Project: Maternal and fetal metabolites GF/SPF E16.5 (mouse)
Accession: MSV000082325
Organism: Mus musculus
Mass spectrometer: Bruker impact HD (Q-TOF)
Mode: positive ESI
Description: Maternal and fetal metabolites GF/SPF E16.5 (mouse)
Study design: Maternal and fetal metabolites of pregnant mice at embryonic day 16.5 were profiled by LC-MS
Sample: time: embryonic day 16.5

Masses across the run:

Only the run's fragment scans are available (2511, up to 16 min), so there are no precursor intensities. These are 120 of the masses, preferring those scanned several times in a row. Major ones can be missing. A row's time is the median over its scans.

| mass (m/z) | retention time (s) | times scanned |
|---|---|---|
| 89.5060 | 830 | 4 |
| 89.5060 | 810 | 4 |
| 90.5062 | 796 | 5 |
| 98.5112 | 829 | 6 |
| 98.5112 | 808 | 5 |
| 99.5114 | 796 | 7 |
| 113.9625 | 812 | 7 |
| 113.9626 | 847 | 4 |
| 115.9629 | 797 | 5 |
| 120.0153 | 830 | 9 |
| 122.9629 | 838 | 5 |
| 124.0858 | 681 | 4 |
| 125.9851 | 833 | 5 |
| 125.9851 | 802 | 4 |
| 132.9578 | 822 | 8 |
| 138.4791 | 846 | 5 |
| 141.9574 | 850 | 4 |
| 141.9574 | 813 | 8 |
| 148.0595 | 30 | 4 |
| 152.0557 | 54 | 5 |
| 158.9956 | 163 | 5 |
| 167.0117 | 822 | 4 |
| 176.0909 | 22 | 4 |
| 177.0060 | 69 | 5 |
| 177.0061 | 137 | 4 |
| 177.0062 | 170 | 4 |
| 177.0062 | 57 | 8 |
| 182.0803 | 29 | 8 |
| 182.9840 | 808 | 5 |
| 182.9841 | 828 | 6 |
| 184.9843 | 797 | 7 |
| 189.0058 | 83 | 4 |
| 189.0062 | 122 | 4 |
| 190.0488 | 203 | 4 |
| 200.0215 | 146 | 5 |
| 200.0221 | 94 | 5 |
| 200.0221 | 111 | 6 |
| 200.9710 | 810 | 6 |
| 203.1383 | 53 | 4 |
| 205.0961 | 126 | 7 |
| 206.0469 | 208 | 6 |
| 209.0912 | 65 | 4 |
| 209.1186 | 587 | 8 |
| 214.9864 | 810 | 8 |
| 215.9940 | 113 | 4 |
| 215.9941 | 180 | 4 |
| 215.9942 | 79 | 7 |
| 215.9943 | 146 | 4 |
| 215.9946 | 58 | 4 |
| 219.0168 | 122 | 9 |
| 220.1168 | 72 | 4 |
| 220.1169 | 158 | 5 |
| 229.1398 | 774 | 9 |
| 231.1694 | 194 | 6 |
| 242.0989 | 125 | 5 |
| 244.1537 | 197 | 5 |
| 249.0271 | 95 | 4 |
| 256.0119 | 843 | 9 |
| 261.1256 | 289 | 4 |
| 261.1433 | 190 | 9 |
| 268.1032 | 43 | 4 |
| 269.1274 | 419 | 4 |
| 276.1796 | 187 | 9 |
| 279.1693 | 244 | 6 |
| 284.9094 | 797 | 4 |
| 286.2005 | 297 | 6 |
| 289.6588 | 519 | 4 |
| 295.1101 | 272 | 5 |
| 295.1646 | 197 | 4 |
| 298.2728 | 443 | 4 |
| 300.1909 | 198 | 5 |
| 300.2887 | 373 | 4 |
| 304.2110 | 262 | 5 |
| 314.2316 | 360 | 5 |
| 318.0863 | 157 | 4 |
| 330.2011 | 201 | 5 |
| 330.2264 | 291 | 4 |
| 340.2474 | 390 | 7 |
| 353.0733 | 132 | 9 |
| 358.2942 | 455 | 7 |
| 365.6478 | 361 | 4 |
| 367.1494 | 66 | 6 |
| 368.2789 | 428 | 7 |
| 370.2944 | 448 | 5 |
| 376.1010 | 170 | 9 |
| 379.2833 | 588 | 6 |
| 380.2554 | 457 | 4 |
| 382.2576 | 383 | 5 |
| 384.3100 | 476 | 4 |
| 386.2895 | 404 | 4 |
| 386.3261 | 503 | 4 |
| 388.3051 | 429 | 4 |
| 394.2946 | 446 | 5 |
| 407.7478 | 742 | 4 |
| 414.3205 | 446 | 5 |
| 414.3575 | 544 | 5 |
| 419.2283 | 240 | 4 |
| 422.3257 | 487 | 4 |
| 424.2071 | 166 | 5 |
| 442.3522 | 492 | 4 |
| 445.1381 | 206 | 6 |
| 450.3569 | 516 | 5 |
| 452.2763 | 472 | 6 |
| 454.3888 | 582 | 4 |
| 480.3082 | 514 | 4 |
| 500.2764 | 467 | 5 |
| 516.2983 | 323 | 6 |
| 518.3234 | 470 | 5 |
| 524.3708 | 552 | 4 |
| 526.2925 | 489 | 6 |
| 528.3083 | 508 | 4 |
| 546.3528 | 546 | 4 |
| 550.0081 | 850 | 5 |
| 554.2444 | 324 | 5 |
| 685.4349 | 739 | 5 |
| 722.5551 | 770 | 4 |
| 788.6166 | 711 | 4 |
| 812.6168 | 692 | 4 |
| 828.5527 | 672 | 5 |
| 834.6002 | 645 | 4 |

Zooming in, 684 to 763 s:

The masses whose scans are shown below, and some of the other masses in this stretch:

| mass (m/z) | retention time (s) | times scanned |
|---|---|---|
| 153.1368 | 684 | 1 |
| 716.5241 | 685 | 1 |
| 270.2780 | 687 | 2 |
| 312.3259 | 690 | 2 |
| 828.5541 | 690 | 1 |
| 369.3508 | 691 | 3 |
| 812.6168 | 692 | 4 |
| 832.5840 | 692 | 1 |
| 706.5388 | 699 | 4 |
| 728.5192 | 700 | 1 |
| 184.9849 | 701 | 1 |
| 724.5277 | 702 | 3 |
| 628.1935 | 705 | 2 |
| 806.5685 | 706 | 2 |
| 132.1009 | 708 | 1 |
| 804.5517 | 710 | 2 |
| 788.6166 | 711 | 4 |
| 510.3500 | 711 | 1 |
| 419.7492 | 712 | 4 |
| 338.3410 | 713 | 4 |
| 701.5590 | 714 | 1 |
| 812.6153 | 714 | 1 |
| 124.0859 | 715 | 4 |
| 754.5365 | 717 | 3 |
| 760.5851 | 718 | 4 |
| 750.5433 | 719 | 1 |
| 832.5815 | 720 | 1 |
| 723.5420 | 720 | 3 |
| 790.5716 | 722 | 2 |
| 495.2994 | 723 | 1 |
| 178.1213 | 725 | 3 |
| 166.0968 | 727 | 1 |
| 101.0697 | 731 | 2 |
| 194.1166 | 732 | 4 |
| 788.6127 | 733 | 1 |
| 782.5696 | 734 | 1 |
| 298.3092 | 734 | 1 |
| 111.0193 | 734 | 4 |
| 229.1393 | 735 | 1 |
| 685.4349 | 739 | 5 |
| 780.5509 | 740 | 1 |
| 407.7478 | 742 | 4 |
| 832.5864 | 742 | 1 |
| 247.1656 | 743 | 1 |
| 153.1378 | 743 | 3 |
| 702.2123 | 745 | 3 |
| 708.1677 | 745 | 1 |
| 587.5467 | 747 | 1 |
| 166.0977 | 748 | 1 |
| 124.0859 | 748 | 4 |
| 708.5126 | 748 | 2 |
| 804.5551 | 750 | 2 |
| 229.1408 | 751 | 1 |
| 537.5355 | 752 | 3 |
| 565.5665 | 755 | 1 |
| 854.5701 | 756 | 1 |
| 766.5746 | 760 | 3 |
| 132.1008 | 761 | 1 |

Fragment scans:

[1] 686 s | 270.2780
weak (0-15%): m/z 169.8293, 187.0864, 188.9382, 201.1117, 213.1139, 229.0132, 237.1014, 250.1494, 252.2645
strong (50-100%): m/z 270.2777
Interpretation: Tentative composition C17H36NO+. A better scan would help confirm this.

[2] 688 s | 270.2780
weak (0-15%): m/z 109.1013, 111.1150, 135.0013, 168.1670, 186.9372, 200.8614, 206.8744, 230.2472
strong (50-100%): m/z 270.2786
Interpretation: Tentative composition C17H36NO+.

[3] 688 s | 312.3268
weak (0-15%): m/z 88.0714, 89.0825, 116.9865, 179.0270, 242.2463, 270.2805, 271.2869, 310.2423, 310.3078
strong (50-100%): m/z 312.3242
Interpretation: Tentative composition C20H42NO+. The call may need more than this one scan.

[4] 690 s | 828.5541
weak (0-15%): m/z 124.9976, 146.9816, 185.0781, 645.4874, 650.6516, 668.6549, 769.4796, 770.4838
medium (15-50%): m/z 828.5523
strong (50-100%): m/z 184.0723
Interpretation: C48H79NO8P+; most likely C48H78NO8P as [M+H]+. No structure assigned. Likely class: Glycerophospholipids.
Annotated peaks:
124.9976: C2H6O4P+
184.0723: C5H15NO4P+
645.4874: C43H65O4+
769.4796: C45H70O8P+
828.5523: C48H79NO8P+ precursor

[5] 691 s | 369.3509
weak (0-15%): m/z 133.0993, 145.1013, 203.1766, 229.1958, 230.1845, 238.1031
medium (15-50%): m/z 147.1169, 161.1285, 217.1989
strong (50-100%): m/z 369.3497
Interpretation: Tentative composition C27H45+.

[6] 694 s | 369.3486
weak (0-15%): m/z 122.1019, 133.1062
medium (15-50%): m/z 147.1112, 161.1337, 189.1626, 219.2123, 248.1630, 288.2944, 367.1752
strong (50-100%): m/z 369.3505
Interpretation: Tentative composition C27H45+. A better scan would help confirm this.

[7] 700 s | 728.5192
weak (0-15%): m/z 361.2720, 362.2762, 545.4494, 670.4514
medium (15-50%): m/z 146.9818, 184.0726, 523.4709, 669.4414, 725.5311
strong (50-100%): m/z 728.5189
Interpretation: C38H76NNaO8P+; most likely C38H76NO8P as [M+Na]+. No structure assigned. Likely class: Glycerophospholipids. A better scan would help confirm this.
Annotated peaks:
669.4414: C35H67NaO8P+
728.5189: C38H76NNaO8P+ precursor

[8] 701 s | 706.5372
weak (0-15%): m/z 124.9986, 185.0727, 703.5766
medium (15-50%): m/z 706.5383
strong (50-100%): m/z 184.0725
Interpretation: Elutes with scan 7, and the two masses fit one molecule, C38H76NO8P, as [M+Na]+ there and [M+H]+ here. Lipid: PC 30:0 (C38H76NO8P, [M+H]+). Only the total of carbons and double bonds is known.
Annotated peaks:
124.9986: C2H6O4P+
184.0725: C5H15NO4P+
706.5383: C38H77NO8P+ precursor

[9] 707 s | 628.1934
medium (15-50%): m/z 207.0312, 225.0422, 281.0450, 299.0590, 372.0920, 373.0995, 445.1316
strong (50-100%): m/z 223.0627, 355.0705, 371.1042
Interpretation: Reads as siloxane background ion. A better scan would help confirm this.

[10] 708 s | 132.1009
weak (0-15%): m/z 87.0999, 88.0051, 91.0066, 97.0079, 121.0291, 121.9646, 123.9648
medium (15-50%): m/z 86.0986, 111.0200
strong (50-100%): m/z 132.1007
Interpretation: The ion is C6H14NO2+. A better scan would help confirm this.

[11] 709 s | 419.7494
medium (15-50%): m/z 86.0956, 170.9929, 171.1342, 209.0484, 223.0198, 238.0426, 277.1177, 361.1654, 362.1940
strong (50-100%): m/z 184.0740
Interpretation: Fragments with one fitting formula: 86.0956 C5H12N+.

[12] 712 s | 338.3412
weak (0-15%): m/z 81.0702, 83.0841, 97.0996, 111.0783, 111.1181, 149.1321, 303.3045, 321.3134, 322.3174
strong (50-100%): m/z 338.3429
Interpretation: A weak lead: FA 22:1 amide, C22H43NO, [M+H]+.
Annotated peaks:
81.0702: C6H9+
83.0841: C6H11+
97.0996: C7H13+
111.0783: C7H11O+
149.1321: C11H17+
303.3045: C22H39+
321.3134: C22H41O+
338.3429: C22H44NO+ precursor

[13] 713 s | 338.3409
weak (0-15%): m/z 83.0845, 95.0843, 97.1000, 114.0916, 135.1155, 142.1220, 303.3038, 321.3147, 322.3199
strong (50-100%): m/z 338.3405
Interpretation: C22H44NO+; most likely C22H43NO as [M+H]+. No structure assigned. Likely class: Fatty Acyls.
Annotated peaks:
83.0845: C6H11+
95.0843: C7H11+
97.1000: C7H13+
114.0916: C6H12NO+
135.1155: C10H15+
142.1220: C8H16NO+
303.3038: C22H39+
321.3147: C22H41O+
338.3405: C22H44NO+ precursor

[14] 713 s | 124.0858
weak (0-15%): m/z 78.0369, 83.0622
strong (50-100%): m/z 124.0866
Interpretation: The ion is C6H10N3+. A better scan would help confirm this.

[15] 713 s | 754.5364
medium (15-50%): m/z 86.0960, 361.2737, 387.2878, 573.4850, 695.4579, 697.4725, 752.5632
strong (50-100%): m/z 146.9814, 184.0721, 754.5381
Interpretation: Tentative composition C42H77NO8P+.
Annotated peaks:
86.0960: C5H12N+
184.0721: C5H15NO4P+
387.2878: C25H39O3+
573.4850: C37H65O4+
695.4579: C39H68O8P+
697.4725: C39H70O8P+
754.5381: C42H77NO8P+ precursor

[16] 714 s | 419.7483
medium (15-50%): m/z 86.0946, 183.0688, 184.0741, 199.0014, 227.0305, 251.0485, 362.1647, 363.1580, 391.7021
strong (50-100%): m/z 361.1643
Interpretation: Fragments with one fitting formula: 86.0946 C5H12N+.

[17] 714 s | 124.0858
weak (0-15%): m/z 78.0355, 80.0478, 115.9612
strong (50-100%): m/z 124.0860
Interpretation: Tentative composition C6H10N3+. A better scan would help confirm this.

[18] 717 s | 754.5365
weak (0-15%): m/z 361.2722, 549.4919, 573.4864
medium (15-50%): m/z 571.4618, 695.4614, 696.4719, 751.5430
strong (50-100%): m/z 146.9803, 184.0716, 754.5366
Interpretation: Tentative composition C42H77NO8P+.
Annotated peaks:
184.0716: C5H15NO4P+
361.2722: C23H37O3+
549.4919: C32H70O4P+
573.4864: C37H65O4+
695.4614: C39H68O8P+
754.5366: C42H77NO8P+ precursor

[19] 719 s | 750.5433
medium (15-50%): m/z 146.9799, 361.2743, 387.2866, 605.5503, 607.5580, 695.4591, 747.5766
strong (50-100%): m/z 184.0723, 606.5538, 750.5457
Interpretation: Tentative composition C43H77NO7P+. Likely class: Glycerophospholipids.
Annotated peaks:
184.0723: C5H15NO4P+
387.2866: C25H39O3+
605.5503: C39H73O4+
606.5538: C42H72NO+
750.5457: C43H77NO7P+ precursor

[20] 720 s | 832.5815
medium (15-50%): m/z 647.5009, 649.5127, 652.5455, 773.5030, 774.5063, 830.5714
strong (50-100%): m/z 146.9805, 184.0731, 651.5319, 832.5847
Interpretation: Mass differences fit C3H9N to 773.5030.

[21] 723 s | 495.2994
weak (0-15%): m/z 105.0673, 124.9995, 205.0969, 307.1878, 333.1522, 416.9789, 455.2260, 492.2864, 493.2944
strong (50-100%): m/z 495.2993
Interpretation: The ion is C29H45NaO3P+. This ion alone may not settle the call.

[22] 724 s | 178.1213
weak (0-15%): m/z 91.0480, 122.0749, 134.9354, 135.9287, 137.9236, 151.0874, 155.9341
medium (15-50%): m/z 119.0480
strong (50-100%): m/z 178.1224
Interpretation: Tentative composition C11H16NO+. A better scan would help confirm this.

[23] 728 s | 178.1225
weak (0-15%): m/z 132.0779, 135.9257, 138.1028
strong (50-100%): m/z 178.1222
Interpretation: Tentative composition C11H16NO+.

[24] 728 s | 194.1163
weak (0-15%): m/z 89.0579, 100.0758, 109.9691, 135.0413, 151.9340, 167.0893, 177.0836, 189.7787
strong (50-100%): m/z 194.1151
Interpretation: The ion is C11H16NO2+. A better scan would help confirm this.

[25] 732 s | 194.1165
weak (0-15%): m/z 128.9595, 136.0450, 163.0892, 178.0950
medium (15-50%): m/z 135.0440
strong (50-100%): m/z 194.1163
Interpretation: Tentative composition C11H16NO2+.
Annotated peaks:
135.0440: C8H7O2+
194.1163: C11H16NO2+ precursor

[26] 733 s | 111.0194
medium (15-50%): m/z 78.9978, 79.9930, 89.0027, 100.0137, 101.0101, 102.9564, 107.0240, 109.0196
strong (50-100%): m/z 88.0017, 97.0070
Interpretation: Tentative composition C2H8O3P+. A better scan would help confirm this. Some main peaks are unassigned, so the spectrum may be mixed.

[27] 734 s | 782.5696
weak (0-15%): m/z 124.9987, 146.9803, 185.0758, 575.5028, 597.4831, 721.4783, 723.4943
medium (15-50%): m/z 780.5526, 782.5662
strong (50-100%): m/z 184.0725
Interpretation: Tentative composition C44H81NO8P+. Likely class: Glycerophospholipids.
Annotated peaks:
184.0725: C5H15NO4P+
723.4943: C41H72O8P+
782.5662: C44H81NO8P+ precursor

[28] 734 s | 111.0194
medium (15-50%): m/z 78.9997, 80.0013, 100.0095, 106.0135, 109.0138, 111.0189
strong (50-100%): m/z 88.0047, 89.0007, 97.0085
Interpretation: Tentative composition C2H8O3P+. A better scan would help confirm this. Some main peaks are unassigned, so the spectrum may be mixed.

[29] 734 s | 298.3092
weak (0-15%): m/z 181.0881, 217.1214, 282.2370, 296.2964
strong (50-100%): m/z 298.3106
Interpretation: The ion is C19H40NO+.

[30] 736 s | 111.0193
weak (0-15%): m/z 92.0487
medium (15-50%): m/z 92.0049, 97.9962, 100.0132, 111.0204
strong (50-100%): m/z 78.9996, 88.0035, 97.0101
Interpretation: Tentative composition C2H8O3P+. A better scan would help confirm this. Some main peaks are unassigned, so the spectrum may be mixed.

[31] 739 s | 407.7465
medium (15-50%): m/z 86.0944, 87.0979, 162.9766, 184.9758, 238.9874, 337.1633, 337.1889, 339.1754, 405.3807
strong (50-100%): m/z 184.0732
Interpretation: Fragments with one fitting formula: 86.0944 C5H12N+.

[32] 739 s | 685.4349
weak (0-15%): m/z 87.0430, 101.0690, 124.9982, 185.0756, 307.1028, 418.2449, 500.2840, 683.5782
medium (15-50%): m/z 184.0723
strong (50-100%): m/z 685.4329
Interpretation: Fragments with one fitting formula: 101.0690 C4H9N2O+, 87.0430 C4H7O2+.

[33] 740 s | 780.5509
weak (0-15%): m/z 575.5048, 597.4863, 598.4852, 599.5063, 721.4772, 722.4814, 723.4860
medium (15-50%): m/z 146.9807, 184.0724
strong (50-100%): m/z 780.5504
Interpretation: Tentative composition C42H80NNaO8P+. Likely class: Glycerophospholipids.
Annotated peaks:
146.9807: C2H5NaO4P+
575.5048: C37H67O4+
598.4852: C33H70NNaO4P+
599.5063: C34H73NaO4P+
721.4772: C39H71NaO8P+
723.4860: C39H73NaO8P+
780.5504: C42H80NNaO8P+ precursor

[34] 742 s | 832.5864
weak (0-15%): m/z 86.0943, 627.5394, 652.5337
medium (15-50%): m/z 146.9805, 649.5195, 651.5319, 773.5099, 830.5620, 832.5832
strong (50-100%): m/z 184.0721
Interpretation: C48H83NO8P+; most likely C48H82NO8P as [M+H]+. No structure assigned. Likely class: Glycerophospholipids.
Annotated peaks:
184.0721: C5H15NO4P+
649.5195: C43H69O4+
773.5099: C45H74O8P+
832.5832: C48H83NO8P+ precursor

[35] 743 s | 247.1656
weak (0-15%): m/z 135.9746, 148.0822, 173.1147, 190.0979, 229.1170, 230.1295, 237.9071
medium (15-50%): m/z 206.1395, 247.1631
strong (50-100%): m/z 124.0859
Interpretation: Tentative composition C12H19N6+. A better scan would help confirm this.
Annotated peaks:
124.0859: C6H10N3+
206.1395: C10H16N5+
247.1631: C12H19N6+ precursor

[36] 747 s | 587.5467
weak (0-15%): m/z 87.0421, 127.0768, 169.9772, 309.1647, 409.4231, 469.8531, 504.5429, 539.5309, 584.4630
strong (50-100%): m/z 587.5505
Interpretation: The ion is C36H72N2NaO2+. This ion alone may not settle the call.

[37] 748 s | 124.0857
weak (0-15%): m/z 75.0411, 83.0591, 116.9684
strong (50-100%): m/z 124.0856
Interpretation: The ion is C6H10N3+. A better scan would help confirm this.

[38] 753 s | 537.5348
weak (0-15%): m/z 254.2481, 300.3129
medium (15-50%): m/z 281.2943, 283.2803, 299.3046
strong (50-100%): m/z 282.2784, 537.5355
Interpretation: [M+H]+ of C34H68N2O2; a weak lead is N-[2-(hexadecanoylamino)ethyl]hexadecanamide, CCCCCCCCCCCCCCCC(=O)NCCNC(=O)CCCCCCCCCCCCCCC or something close to it. Likely class: Fatty Acyls.
Annotated peaks:
281.2943: C18H37N2+
282.2784: C18H36NO+
299.3046: C18H39N2O+
537.5355: C34H69N2O2+ precursor

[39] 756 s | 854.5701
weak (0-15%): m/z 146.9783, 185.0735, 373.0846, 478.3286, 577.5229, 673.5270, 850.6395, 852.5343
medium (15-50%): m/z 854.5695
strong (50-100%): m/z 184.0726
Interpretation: Tentative composition C50H81NO8P+. Likely class: Glycerophospholipids.
Annotated peaks:
184.0726: C5H15NO4P+
854.5695: C50H81NO8P+ precursor

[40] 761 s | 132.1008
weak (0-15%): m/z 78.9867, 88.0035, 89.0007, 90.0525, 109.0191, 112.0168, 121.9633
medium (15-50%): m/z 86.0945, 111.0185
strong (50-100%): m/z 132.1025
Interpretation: Mass differences fit C3H6 to 90.0525, CH2O2 to 86.0945. Fragments with one fitting formula: 86.0945 C5H12N+. Often a marker: 86.0945 (leucine or isoleucine immonium); isomers are possible.

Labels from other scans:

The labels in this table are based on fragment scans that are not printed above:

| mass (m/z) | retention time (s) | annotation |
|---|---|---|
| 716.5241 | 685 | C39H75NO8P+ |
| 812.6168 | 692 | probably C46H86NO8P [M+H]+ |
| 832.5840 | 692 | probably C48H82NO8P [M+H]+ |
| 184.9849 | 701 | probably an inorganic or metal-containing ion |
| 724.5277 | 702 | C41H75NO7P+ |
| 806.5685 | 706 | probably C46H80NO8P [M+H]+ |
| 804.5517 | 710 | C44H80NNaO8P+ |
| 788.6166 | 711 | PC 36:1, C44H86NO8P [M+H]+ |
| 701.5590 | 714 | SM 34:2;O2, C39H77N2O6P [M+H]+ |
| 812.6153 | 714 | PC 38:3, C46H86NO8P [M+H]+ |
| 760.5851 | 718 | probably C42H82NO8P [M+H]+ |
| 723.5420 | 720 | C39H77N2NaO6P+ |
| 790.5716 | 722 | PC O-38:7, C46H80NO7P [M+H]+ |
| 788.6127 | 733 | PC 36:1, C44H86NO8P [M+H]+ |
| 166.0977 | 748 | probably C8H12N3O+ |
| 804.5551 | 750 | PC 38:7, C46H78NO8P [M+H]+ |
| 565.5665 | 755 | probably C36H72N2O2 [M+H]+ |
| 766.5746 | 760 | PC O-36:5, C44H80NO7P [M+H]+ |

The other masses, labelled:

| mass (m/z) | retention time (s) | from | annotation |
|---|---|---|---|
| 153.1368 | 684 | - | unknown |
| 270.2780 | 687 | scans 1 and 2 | tentatively C17H36NO+ |
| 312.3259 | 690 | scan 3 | tentatively C20H42NO+ |
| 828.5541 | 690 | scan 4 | probably C48H78NO8P [M+H]+ |
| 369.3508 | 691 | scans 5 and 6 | tentatively C27H45+ |
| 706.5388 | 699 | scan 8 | PC 30:0, C38H76NO8P [M+H]+ |
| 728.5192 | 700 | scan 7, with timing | probably [M+Na]+ of the molecule that gives 706.5388 (PC 30:0) |
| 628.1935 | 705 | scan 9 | probably a siloxane background ion |
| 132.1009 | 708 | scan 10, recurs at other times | probably C6H14NO2+ (perhaps background, or a peak's tail) |
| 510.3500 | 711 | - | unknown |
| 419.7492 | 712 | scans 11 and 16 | unknown |
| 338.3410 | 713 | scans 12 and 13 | tentatively FA 22:1 amide, C22H43NO [M+H]+, usually a lab contaminant |
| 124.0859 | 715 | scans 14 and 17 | probably C6H10N3+ |
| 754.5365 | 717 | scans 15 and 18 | tentatively C42H77NO8P+ |
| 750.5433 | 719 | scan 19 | tentatively C43H77NO7P+ |
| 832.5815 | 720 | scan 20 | unknown |
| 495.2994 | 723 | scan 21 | probably C29H45NaO3P+ |
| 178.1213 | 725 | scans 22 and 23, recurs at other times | tentatively C11H16NO+ (perhaps background, or a peak's tail) |
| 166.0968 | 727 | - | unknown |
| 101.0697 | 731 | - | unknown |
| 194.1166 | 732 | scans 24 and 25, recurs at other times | probably C11H16NO2+ (perhaps background, or a peak's tail) |
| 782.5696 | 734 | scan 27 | tentatively C44H81NO8P+ |
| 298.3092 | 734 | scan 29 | probably C19H40NO+ |
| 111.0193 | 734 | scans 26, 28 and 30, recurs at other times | tentatively C2H8O3P+ (the spectrum may be mixed) (perhaps background, or a peak's tail) |
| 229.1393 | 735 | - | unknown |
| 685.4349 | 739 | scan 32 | unknown |
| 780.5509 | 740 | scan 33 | tentatively C42H80NNaO8P+ |
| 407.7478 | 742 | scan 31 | unknown |
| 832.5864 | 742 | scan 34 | probably C48H82NO8P [M+H]+ |
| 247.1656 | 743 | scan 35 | tentatively C12H19N6+ |
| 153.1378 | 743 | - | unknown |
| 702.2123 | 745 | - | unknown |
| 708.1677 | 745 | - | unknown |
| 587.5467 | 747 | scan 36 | probably C36H72N2NaO2+ |
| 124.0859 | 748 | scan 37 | probably C6H10N3+ |
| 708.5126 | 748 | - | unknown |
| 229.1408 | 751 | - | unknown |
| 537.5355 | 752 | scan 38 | tentatively N-[2-(hexadecanoylamino)ethyl]hexadecanamide or an isomer, C34H68N2O2 [M+H]+, usually a lab contaminant |
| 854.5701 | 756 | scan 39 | tentatively C50H81NO8P+ |
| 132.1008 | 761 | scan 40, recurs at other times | unknown (perhaps background, or a peak's tail) |

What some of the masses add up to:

- At 699 s, 2 masses probably come from one molecule, PC 30:0 (C38H76NO8P): 706.5388 [M+H]+ and 728.5192 [M+Na]+.